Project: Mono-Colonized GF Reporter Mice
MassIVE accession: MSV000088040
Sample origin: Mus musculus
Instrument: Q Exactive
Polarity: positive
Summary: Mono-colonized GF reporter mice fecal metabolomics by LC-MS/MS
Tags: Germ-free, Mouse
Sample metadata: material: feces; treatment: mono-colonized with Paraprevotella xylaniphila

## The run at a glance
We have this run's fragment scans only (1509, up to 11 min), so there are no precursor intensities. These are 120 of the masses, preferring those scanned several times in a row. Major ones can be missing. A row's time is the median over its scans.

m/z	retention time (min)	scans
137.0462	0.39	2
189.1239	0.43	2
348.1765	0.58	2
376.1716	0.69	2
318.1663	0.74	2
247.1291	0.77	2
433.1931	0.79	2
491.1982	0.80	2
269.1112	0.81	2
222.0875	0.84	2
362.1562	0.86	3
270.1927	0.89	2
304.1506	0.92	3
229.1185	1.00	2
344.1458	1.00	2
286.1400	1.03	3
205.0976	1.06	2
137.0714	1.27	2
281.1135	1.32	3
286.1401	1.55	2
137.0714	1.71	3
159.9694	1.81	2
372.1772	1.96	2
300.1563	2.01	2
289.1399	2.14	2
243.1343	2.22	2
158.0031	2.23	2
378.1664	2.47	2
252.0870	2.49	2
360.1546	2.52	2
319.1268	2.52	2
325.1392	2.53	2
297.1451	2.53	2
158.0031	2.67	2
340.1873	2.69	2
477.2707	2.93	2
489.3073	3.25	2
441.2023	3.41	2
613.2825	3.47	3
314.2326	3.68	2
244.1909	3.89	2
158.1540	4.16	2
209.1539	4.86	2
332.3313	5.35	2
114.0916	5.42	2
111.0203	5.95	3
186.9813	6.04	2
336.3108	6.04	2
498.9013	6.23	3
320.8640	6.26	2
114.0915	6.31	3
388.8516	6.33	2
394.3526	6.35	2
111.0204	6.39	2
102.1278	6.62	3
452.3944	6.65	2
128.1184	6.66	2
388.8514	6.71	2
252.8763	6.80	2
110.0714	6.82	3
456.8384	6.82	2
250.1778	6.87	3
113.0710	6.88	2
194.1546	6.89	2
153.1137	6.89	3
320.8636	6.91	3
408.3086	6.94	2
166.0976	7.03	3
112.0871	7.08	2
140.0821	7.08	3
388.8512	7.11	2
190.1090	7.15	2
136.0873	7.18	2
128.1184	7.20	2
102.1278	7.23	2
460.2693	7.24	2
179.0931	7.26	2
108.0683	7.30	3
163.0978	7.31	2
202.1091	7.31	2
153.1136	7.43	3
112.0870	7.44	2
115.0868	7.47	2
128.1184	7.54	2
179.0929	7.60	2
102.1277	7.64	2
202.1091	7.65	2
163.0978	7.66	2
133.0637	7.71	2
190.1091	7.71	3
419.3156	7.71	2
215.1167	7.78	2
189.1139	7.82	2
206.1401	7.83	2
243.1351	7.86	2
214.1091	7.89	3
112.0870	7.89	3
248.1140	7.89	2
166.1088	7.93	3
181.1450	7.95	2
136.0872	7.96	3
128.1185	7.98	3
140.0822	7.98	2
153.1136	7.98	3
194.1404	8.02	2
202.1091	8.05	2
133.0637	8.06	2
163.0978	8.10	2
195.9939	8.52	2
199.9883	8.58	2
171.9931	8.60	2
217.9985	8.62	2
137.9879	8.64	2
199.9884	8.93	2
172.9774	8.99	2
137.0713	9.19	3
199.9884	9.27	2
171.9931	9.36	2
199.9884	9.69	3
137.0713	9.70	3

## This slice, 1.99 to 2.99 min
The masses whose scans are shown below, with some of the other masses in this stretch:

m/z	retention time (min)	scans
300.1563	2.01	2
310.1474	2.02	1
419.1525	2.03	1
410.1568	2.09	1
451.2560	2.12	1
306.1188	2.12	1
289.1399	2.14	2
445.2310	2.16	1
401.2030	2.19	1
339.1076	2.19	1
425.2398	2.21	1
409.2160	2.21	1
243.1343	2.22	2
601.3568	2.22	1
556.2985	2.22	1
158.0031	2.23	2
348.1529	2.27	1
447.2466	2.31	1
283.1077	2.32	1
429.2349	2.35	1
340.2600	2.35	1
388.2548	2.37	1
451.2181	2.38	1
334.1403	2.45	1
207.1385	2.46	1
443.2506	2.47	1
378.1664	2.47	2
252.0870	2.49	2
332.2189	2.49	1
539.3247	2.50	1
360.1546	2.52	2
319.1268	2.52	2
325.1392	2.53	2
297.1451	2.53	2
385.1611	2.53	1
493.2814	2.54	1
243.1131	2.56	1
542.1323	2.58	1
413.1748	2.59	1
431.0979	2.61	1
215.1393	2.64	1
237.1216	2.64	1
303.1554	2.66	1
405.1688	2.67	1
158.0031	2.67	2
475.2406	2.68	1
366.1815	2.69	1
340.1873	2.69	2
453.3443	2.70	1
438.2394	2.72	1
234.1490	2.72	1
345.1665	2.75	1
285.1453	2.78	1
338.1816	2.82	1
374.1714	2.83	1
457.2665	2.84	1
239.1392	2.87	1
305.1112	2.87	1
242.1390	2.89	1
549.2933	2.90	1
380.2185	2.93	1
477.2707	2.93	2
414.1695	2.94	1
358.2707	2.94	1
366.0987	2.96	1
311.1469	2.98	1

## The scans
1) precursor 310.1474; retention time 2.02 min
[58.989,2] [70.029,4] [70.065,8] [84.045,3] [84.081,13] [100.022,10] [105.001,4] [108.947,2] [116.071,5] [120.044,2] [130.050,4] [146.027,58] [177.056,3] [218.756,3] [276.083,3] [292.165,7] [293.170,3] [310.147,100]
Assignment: Formula candidates: C16H24NO3S+ 0.85. Top candidate: [M+H]+ of C16H23NO3S. Under C16H24NO3S+: peaks explained: 177.056 C10H9O3+, 146.027 C5H8NO2S+, 130.050 C5H8NO3+, 120.044 C7H6NO+, 116.071 C5H10NO2+, 105.001 C3H5O2S+, 100.022 C4H6NS+, 84.081 C5H10N+, 84.045 C4H6NO+, 70.065 C4H8N+, 70.029 C3H4NO+. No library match.

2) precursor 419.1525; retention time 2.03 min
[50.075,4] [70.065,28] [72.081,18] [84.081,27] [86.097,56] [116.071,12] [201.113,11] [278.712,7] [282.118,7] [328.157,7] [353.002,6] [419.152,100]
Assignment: Fragments with one fitting formula: 116.071 C5H10NO2+, 86.097 C5H12N+, 84.081 C5H10N+, 72.081 C4H10N+, 70.065 C4H8N+. Often a marker: 86.097 (leucine or isoleucine immonium), 84.081 (lysine or pipecolate immonium), 70.065 (proline immonium); isomers are possible. No formula scored well. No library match.

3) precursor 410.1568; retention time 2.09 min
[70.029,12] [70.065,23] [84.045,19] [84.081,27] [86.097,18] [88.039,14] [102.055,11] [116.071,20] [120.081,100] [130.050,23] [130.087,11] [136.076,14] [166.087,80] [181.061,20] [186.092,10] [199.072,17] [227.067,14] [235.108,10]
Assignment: Tentatively Glu-Asp-Phe, NC(CCC(=O)O)C(=O)NC(CC(=O)O)C(=O)NC(Cc1ccccc1)C(=O)O or a related isomer (C18H23N3O8, [M+H]+).
Peak formulas, by exact mass: 70.029 = C3H4NO+; 70.065 = C4H8N+; 84.045 = C4H6NO+; 84.081 = C5H10N+; 86.097 = C5H12N+; 88.039 = C3H6NO2+; 102.055 = C4H8NO2+; 116.071 = C5H10NO2+; 120.081 = C8H10N+; 130.050 = C5H8NO3+; 130.087 = C6H12NO2+; 136.076 = C8H10NO+; 166.087 = C9H12NO2+; 181.061 = C8H9N2O3+; 186.092 = C12H12NO+; 199.072 = C8H11N2O4+; 227.067 = C9H11N2O5+; 235.108 = C12H15N2O3+

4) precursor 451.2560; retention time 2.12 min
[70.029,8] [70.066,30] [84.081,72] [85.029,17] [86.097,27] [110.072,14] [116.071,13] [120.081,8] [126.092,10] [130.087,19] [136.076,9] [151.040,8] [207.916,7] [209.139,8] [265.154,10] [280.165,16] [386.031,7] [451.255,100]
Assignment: Fragments with one fitting formula: 136.076 C8H10NO+, 130.087 C6H12NO2+, 126.092 C7H12NO+, 120.081 C8H10N+, 116.071 C5H10NO2+, 86.097 C5H12N+, 85.029 C4H5O2+, 84.081 C5H10N+, 70.066 C4H8N+, 70.029 C3H4NO+. Often a marker: 86.097 (leucine or isoleucine immonium), 84.081 (lysine or pipecolate immonium), 70.066 (proline immonium); isomers are possible. Formula candidates: C22H35N4O6+ 0.14. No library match.

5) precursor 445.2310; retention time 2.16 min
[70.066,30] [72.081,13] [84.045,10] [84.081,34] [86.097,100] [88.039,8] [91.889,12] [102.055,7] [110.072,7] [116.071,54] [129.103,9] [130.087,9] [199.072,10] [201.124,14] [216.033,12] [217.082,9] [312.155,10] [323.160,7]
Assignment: Fragments with one fitting formula: 130.087 C6H12NO2+, 116.071 C5H10NO2+, 102.055 C4H8NO2+, 88.039 C3H6NO2+, 86.097 C5H12N+, 84.081 C5H10N+, 84.045 C4H6NO+, 72.081 C4H10N+, 70.066 C4H8N+. Often a marker: 86.097 (leucine or isoleucine immonium), 84.081 (lysine or pipecolate immonium), 70.066 (proline immonium); isomers are possible. No formula scored well. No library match.

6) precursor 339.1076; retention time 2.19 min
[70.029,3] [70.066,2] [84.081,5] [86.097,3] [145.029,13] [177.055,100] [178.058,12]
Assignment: Ion formula probably C16H19O8+. This spectrum alone may not be enough to confirm it.
Peak formulas, by exact mass: 145.029 = C9H5O2+; 177.055 = C10H9O3+

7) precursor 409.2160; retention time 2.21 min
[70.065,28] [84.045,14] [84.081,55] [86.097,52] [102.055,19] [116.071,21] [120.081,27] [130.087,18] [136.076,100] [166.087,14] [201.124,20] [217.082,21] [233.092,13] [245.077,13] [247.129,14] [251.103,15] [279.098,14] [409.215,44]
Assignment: Fragments with one fitting formula: 136.076 C8H10NO+, 130.087 C6H12NO2+, 120.081 C8H10N+, 116.071 C5H10NO2+, 102.055 C4H8NO2+, 86.097 C5H12N+, 84.081 C5H10N+, 84.045 C4H6NO+, 70.065 C4H8N+. Often a marker: 136.076 (tyrosine immonium), 120.081 (phenylalanine immonium), 86.097 (leucine or isoleucine immonium); isomers are possible. No formula scored well. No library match.

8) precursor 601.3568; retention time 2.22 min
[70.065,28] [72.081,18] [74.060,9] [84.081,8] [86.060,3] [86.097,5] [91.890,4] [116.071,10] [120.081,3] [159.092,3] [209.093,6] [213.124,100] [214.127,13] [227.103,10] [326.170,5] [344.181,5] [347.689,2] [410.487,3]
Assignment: Ion formula probably C27H49N6O9+.
Peak formulas, by exact mass: 70.065 = C4H8N+; 72.081 = C4H10N+; 74.060 = C3H8NO+; 84.081 = C5H10N+; 86.097 = C5H12N+; 116.071 = C5H10NO2+; 209.093 = C10H13N2O3+; 213.124 = C10H17N2O3+

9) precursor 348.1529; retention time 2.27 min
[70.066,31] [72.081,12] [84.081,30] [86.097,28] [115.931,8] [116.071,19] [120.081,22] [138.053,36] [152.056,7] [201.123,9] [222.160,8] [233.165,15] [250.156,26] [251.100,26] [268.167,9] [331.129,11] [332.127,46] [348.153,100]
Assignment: Ion formula C15H23N3NaO5+; adduct and structure open. Another ion of the same compound would help confirm this.
Peak formulas, by exact mass: 70.066 = C4H8N+; 72.081 = C4H10N+; 84.081 = C5H10N+; 86.097 = C5H12N+; 116.071 = C5H10NO2+; 120.081 = C8H10N+; 138.053 = C5H9NNaO2+; 152.056 = C4H10NO5+; 201.123 = C9H17N2O3+; 222.160 = C12H20N3O+; 233.165 = C14H21N2O+; 250.156 = C13H20N3O2+; 251.100 = C10H16N2NaO4+; 268.167 = C13H22N3O3+; 331.129 = C15H20N2NaO5+; 348.153 = C15H23N3NaO5+ (precursor)

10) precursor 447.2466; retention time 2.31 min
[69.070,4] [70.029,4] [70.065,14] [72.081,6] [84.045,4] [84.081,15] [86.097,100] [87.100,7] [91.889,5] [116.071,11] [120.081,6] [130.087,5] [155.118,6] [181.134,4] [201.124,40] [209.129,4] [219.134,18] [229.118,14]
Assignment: Tentatively Asp-Leu-Leu-Ser, CC(C)CC(NC(=O)C(N)CC(=O)O)C(=O)NC(CC(C)C)C(=O)NC(CO)C(=O)O or a related isomer (C19H34N4O8, [M+H]+).
Peak formulas, by exact mass: 70.065 = C4H8N+; 72.081 = C4H10N+; 84.045 = C4H6NO+; 84.081 = C5H10N+; 86.097 = C5H12N+; 116.071 = C5H10NO2+; 120.081 = C8H10N+; 130.087 = C6H12NO2+; 155.118 = C8H15N2O+; 181.134 = C10H17N2O+; 201.124 = C9H17N2O3+; 209.129 = C11H17N2O2+; 219.134 = C9H19N2O4+; 229.118 = C10H17N2O4+

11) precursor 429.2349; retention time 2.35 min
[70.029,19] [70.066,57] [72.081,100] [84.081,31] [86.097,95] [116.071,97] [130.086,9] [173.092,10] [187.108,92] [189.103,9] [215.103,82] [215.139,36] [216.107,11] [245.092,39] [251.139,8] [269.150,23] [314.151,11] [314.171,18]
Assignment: Likely formula C19H32N4O7 ([M+H]+, ion C19H33N4O7+).
Peak formulas, by exact mass: 70.029 = C3H4NO+; 70.066 = C4H8N+; 72.081 = C4H10N+; 84.081 = C5H10N+; 86.097 = C5H12N+; 116.071 = C5H10NO2+; 130.086 = C6H12NO2+; 173.092 = C7H13N2O3+; 187.108 = C8H15N2O3+; 189.103 = C11H13N2O+; 215.103 = C9H15N2O4+; 215.139 = C10H19N2O3+; 251.139 = C13H19N2O3+; 269.150 = C13H21N2O4+; 314.151 = C17H20N3O3+; 314.171 = C14H24N3O5+

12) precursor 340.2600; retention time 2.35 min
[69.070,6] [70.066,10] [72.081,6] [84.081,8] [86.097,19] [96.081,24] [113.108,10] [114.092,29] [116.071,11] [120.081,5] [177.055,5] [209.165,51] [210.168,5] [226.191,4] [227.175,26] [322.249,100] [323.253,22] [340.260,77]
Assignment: [M+H]+ of C18H33N3O3, probably O=C1CCCCCNC(=O)CCCCCNC(=O)CCCCCN1.
Peak formulas, by exact mass: 69.070 = C5H9+; 70.066 = C4H8N+; 72.081 = C4H10N+; 84.081 = C5H10N+; 86.097 = C5H12N+; 96.081 = C6H10N+; 113.108 = C6H13N2+; 114.092 = C6H12NO+; 116.071 = C5H10NO2+; 120.081 = C8H10N+; 177.055 = C10H9O3+; 209.165 = C12H21N2O+; 226.191 = C12H24N3O+; 227.175 = C12H23N2O2+; 322.249 = C18H32N3O2+; 340.260 = C18H34N3O3+ (precursor)
Ranked candidates for C18H33N3O3 [M+H]+: O=C1CCCCCNC(=O)CCCCCNC(=O)CCCCCN1 (0.72); not listed (0.28)

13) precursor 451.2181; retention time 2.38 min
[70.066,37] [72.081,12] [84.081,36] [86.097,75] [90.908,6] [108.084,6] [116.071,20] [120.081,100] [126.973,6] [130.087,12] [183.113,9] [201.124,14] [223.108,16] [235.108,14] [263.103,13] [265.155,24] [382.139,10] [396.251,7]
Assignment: Appears at about the same time as scan 11, and together they fit one molecule, C19H32N4O7, as [M+H]+ there and [M+Na]+ here. The ion is then C19H32N4NaO7+.
Peak formulas, by exact mass: 70.066 = C4H8N+; 72.081 = C4H10N+; 84.081 = C5H10N+; 86.097 = C5H12N+; 116.071 = C5H10NO2+; 120.081 = C8H10N+; 130.087 = C6H12NO2+; 183.113 = C9H15N2O2+; 201.124 = C9H17N2O3+; 223.108 = C11H15N2O3+; 235.108 = C12H15N2O3+; 263.103 = C13H15N2O4+

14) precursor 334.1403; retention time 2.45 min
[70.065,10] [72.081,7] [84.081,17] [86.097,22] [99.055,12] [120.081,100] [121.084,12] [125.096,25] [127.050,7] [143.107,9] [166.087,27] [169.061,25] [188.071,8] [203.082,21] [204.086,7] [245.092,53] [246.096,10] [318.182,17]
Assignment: Likely formula C16H19N3O5 ([M+H]+, ion C16H20N3O5+).
Peak formulas, by exact mass: 70.065 = C4H8N+; 72.081 = C4H10N+; 84.081 = C5H10N+; 86.097 = C5H12N+; 99.055 = C4H7N2O+; 120.081 = C8H10N+; 125.096 = C8H13O+; 127.050 = C5H7N2O2+; 143.107 = C8H15O2+; 166.087 = C9H12NO2+; 169.061 = C7H9N2O3+; 188.071 = C11H10NO2+; 203.082 = C11H11N2O2+; 245.092 = C13H13N2O3+

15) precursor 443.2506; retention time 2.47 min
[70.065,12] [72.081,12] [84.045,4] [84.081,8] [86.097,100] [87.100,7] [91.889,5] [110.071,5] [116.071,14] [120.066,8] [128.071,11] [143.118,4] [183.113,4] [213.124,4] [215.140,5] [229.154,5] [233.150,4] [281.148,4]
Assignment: Fragments with one fitting formula: 128.071 C6H10NO2+, 120.066 C4H10NO3+, 116.071 C5H10NO2+, 86.097 C5H12N+, 84.081 C5H10N+, 72.081 C4H10N+, 70.065 C4H8N+. Often a marker: 86.097 (leucine or isoleucine immonium); isomers are possible. Formula candidates: C20H35N4O7+ 0.12. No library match.

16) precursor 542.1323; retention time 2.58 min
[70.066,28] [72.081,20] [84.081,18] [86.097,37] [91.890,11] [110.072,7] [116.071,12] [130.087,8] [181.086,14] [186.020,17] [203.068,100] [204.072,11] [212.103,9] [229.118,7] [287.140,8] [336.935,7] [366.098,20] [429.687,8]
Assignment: Neutral losses: C6H8O6 to 366.098. Fragments with one fitting formula: 130.087 C6H12NO2+, 116.071 C5H10NO2+, 86.097 C5H12N+, 84.081 C5H10N+, 72.081 C4H10N+, 70.066 C4H8N+. Often a marker: 86.097 (leucine or isoleucine immonium), 84.081 (lysine or pipecolate immonium), 70.066 (proline immonium); isomers are possible. No formula scored well. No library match.

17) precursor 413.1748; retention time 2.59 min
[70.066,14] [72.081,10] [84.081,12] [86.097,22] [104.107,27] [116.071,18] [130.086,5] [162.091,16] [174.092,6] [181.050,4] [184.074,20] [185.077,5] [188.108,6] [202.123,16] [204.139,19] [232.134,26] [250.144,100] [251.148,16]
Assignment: Fragments with one fitting formula: 116.071 C5H10NO2+, 104.107 C5H14NO+, 86.097 C5H12N+, 84.081 C5H10N+, 72.081 C4H10N+, 70.066 C4H8N+. Often a marker: 104.107 (choline); isomers are possible. Formula candidates: C19H29N2O6S+ 0.22. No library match.

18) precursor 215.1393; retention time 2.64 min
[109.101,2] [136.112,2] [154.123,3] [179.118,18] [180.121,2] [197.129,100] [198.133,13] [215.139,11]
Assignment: Dethiobiotin, C10H18N2O3, [M+H]+, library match (level 2). SMILES CC1NC(=O)NC1CCCCCC(=O)O Isomers are not excluded.
Peak formulas, by exact mass: 109.101 = C8H13+; 136.112 = C9H14N+; 154.123 = C9H16NO+; 179.118 = C10H15N2O+; 197.129 = C10H17N2O2+; 215.139 = C10H19N2O3+ (precursor)

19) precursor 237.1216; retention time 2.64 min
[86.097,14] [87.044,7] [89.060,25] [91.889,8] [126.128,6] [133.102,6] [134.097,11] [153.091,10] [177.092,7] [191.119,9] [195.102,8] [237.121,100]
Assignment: Appears at about the same time as scan 18, and the two masses fit one molecule, C10H18N2O3, as [M+H]+ there and [M+Na]+ here. Going by this scan only: Fragments with one fitting formula: 126.128 C8H16N+, 89.060 C4H9O2+, 87.044 C4H7O2+, 86.097 C5H12N+. Often a marker: 89.060 (polyethylene glycol unit), 86.097 (leucine or isoleucine immonium); isomers are possible. No formula scored well. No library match.

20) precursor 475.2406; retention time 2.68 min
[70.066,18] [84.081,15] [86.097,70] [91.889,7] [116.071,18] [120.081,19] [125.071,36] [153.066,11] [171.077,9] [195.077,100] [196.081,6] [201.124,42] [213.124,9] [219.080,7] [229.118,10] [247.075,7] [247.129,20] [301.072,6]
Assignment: Likely formula C20H34N4O9 ([M+H]+, ion C20H35N4O9+). Class: Polypeptides. This scan alone may not settle the call.
Peak formulas, by exact mass: 70.066 = C4H8N+; 84.081 = C5H10N+; 86.097 = C5H12N+; 116.071 = C5H10NO2+; 120.081 = C8H10N+; 125.071 = C6H9N2O+; 153.066 = C7H9N2O2+; 171.077 = C7H11N2O3+; 195.077 = C9H11N2O3+; 201.124 = C9H17N2O3+; 213.124 = C10H17N2O3+; 219.080 = C16H11O+; 229.118 = C10H17N2O4+; 247.075 = C17H11O2+; 247.129 = C10H19N2O5+

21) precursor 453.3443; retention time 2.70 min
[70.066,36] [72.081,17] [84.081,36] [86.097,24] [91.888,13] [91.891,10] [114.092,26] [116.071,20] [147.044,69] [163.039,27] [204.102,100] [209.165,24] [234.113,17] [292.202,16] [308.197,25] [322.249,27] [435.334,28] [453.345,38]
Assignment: [M+H]+ of C24H44N4O4, probably O=C1CCCCCNC(=O)CCCCCNC(=O)CCCCCNC(=O)CCCCCN1. This scan alone may not settle the call.
Peak formulas, by exact mass: 70.066 = C4H8N+; 72.081 = C4H10N+; 84.081 = C5H10N+; 86.097 = C5H12N+; 114.092 = C6H12NO+; 116.071 = C5H10NO2+; 147.044 = C9H7O2+; 163.039 = C9H7O3+; 204.102 = C12H14NO2+; 209.165 = C12H21N2O+; 234.113 = C13H16NO3+; 292.202 = C16H26N3O2+; 308.197 = C16H26N3O3+; 322.249 = C18H32N3O2+; 435.334 = C24H43N4O3+; 453.345 = C24H45N4O4+ (precursor)
Ranked candidates for C24H44N4O4 [M+H]+: O=C1CCCCCNC(=O)CCCCCNC(=O)CCCCCNC(=O)CCCCCN1 (0.71); not listed (0.29)

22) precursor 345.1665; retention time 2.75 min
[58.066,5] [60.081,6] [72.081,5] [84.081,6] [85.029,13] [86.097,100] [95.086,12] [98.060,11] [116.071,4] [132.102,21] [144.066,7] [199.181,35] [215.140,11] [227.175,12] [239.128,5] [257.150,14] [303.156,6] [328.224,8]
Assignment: Ion formula probably C15H25N2O7+.
Peak formulas, by exact mass: 58.066 = C3H8N+; 60.081 = C3H10N+; 72.081 = C4H10N+; 84.081 = C5H10N+; 85.029 = C4H5O2+; 86.097 = C5H12N+; 95.086 = C7H11+; 98.060 = C5H8NO+; 116.071 = C5H10NO2+; 132.102 = C6H14NO2+; 144.066 = C6H10NO3+; 199.181 = C11H23N2O+; 215.140 = C10H19N2O3+; 227.175 = C12H23N2O2+; 239.128 = C13H19O4+; 257.150 = C12H21N2O4+; 303.156 = C13H23N2O6+

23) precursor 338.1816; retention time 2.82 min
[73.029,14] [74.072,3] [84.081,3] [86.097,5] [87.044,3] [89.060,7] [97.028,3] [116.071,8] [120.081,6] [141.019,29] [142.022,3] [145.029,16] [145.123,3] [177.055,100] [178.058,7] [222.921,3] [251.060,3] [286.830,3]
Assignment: Fragments with one fitting formula: 120.081 C8H10N+, 116.071 C5H10NO2+, 89.060 C4H9O2+, 73.029 C3H5O2+. No formula scored well. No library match.

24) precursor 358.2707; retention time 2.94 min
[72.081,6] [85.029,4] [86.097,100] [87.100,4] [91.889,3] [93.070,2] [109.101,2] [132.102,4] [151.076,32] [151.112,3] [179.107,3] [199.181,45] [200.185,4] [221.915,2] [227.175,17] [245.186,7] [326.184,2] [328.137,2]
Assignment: Likely formula C18H35N3O4 ([M+H]+, ion C18H36N3O4+).
Peak formulas, by exact mass: 72.081 = C4H10N+; 85.029 = C4H5O2+; 86.097 = C5H12N+; 132.102 = C6H14NO2+; 151.076 = C9H11O2+; 199.181 = C11H23N2O+; 227.175 = C12H23N2O2+; 245.186 = C12H25N2O3+
Ranked candidates for C18H35N3O4 [M+H]+: Leu-leu-leu, CC(C)CC(N)C(=O)NC(CC(C)C)C(=O)NC(CC(C)C)C(=O)O (0.15); Ile-Ile-Ile, CCC(C)C(N)C(=O)NC(C(=O)NC(C(=O)O)C(C)CC)C(C)CC (0.04); not listed (0.81)

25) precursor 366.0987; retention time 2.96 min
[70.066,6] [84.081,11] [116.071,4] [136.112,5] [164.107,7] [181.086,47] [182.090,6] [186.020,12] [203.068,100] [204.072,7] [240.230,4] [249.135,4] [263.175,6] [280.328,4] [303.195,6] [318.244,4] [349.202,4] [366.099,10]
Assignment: Fragments with one fitting formula: 84.081 C5H10N+, 70.066 C4H8N+. No formula scored well. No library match.

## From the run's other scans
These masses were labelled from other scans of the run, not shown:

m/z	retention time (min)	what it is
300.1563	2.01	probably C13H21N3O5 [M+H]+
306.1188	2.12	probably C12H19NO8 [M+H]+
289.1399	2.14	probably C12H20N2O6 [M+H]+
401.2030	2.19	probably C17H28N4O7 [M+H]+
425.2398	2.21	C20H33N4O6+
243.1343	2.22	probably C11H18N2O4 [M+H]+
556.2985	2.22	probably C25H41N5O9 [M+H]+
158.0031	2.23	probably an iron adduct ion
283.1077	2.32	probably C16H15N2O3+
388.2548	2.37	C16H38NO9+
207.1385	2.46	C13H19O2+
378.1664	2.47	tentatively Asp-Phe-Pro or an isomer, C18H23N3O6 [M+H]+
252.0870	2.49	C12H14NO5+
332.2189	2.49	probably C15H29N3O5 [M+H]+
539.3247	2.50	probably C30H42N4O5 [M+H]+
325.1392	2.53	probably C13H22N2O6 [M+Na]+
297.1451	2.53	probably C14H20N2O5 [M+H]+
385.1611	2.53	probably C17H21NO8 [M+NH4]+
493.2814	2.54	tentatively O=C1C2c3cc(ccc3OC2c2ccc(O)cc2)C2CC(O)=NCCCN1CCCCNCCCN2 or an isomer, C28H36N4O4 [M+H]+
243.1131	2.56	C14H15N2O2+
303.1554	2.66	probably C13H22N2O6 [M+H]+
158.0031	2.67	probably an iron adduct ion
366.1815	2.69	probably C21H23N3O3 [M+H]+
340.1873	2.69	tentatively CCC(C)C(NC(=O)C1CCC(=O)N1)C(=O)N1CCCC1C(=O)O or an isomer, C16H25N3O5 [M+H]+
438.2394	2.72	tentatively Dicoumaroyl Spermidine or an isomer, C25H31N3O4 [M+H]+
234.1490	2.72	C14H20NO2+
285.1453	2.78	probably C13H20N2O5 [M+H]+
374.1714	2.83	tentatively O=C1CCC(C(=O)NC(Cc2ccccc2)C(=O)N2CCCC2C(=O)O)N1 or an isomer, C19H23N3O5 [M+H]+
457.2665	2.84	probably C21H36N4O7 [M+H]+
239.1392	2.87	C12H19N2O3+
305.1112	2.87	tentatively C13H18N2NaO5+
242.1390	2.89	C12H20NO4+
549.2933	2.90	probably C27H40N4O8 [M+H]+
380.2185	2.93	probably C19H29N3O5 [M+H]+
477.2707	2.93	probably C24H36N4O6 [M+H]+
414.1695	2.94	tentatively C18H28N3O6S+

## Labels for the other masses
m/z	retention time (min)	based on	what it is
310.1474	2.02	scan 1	no label
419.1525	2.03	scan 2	no label
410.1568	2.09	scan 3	tentatively Glu-Asp-Phe or an isomer, C18H23N3O8 [M+H]+
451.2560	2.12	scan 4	no label
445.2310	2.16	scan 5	no label
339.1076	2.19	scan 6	tentatively C16H19O8+
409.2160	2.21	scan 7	no label
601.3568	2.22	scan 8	tentatively C27H49N6O9+
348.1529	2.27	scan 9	probably C15H23N3NaO5+
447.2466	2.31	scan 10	tentatively Asp-Leu-Leu-Ser or an isomer, C19H34N4O8 [M+H]+
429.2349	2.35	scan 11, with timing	probably [M+H]+ of the molecule that gives 451.2181 (C19H32N4O7)
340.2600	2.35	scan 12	likely O=C1CCCCCNC(=O)CCCCCNC(=O)CCCCCN1, C18H33N3O3 [M+H]+, usually a lab contaminant
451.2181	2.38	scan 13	probably C19H32N4O7 [M+Na]+
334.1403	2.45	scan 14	probably C16H19N3O5 [M+H]+
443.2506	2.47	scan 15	no label
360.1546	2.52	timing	probably [M+H-H2O]+ of the molecule that gives 378.1664 (tentatively Asp-Phe-Pro or an isomer)
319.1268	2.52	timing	probably [M+Na]+ of the molecule that gives 297.1451 (C14H20N2O5)
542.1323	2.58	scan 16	no label
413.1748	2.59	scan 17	no label
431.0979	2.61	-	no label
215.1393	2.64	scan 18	putatively Dethiobiotin, C10H18N2O3 [M+H]+
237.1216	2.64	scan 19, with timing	probably [M+Na]+ of the molecule that gives 215.1393 (putatively Dethiobiotin)
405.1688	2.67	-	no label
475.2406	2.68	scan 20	probably C20H34N4O9 [M+H]+
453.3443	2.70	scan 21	likely O=C1CCCCCNC(=O)CCCCCNC(=O)CCCCCNC(=O)CCCCCN1, C24H44N4O4 [M+H]+, usually a lab contaminant
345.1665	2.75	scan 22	tentatively C15H25N2O7+
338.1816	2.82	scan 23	no label
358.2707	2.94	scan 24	probably C18H35N3O4 [M+H]+
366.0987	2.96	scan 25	no label
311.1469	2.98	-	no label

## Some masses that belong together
- At 2.38 min, 2 masses probably come from one molecule, C19H32N4O7: 451.2181 [M+Na]+ and 429.2349 [M+H]+.
- At 2.47 min, 2 masses probably come from one molecule, tentatively Asp-Phe-Pro or an isomer (C18H23N3O6): 378.1664 [M+H]+ and 360.1546 [M+H-H2O]+.
- At 2.53 min, 2 masses probably come from one molecule, C14H20N2O5: 297.1451 [M+H]+ and 319.1268 [M+Na]+.
- At 2.64 min, 2 masses probably come from one molecule, putatively Dethiobiotin (C10H18N2O3): 215.1393 [M+H]+ and 237.1216 [M+Na]+.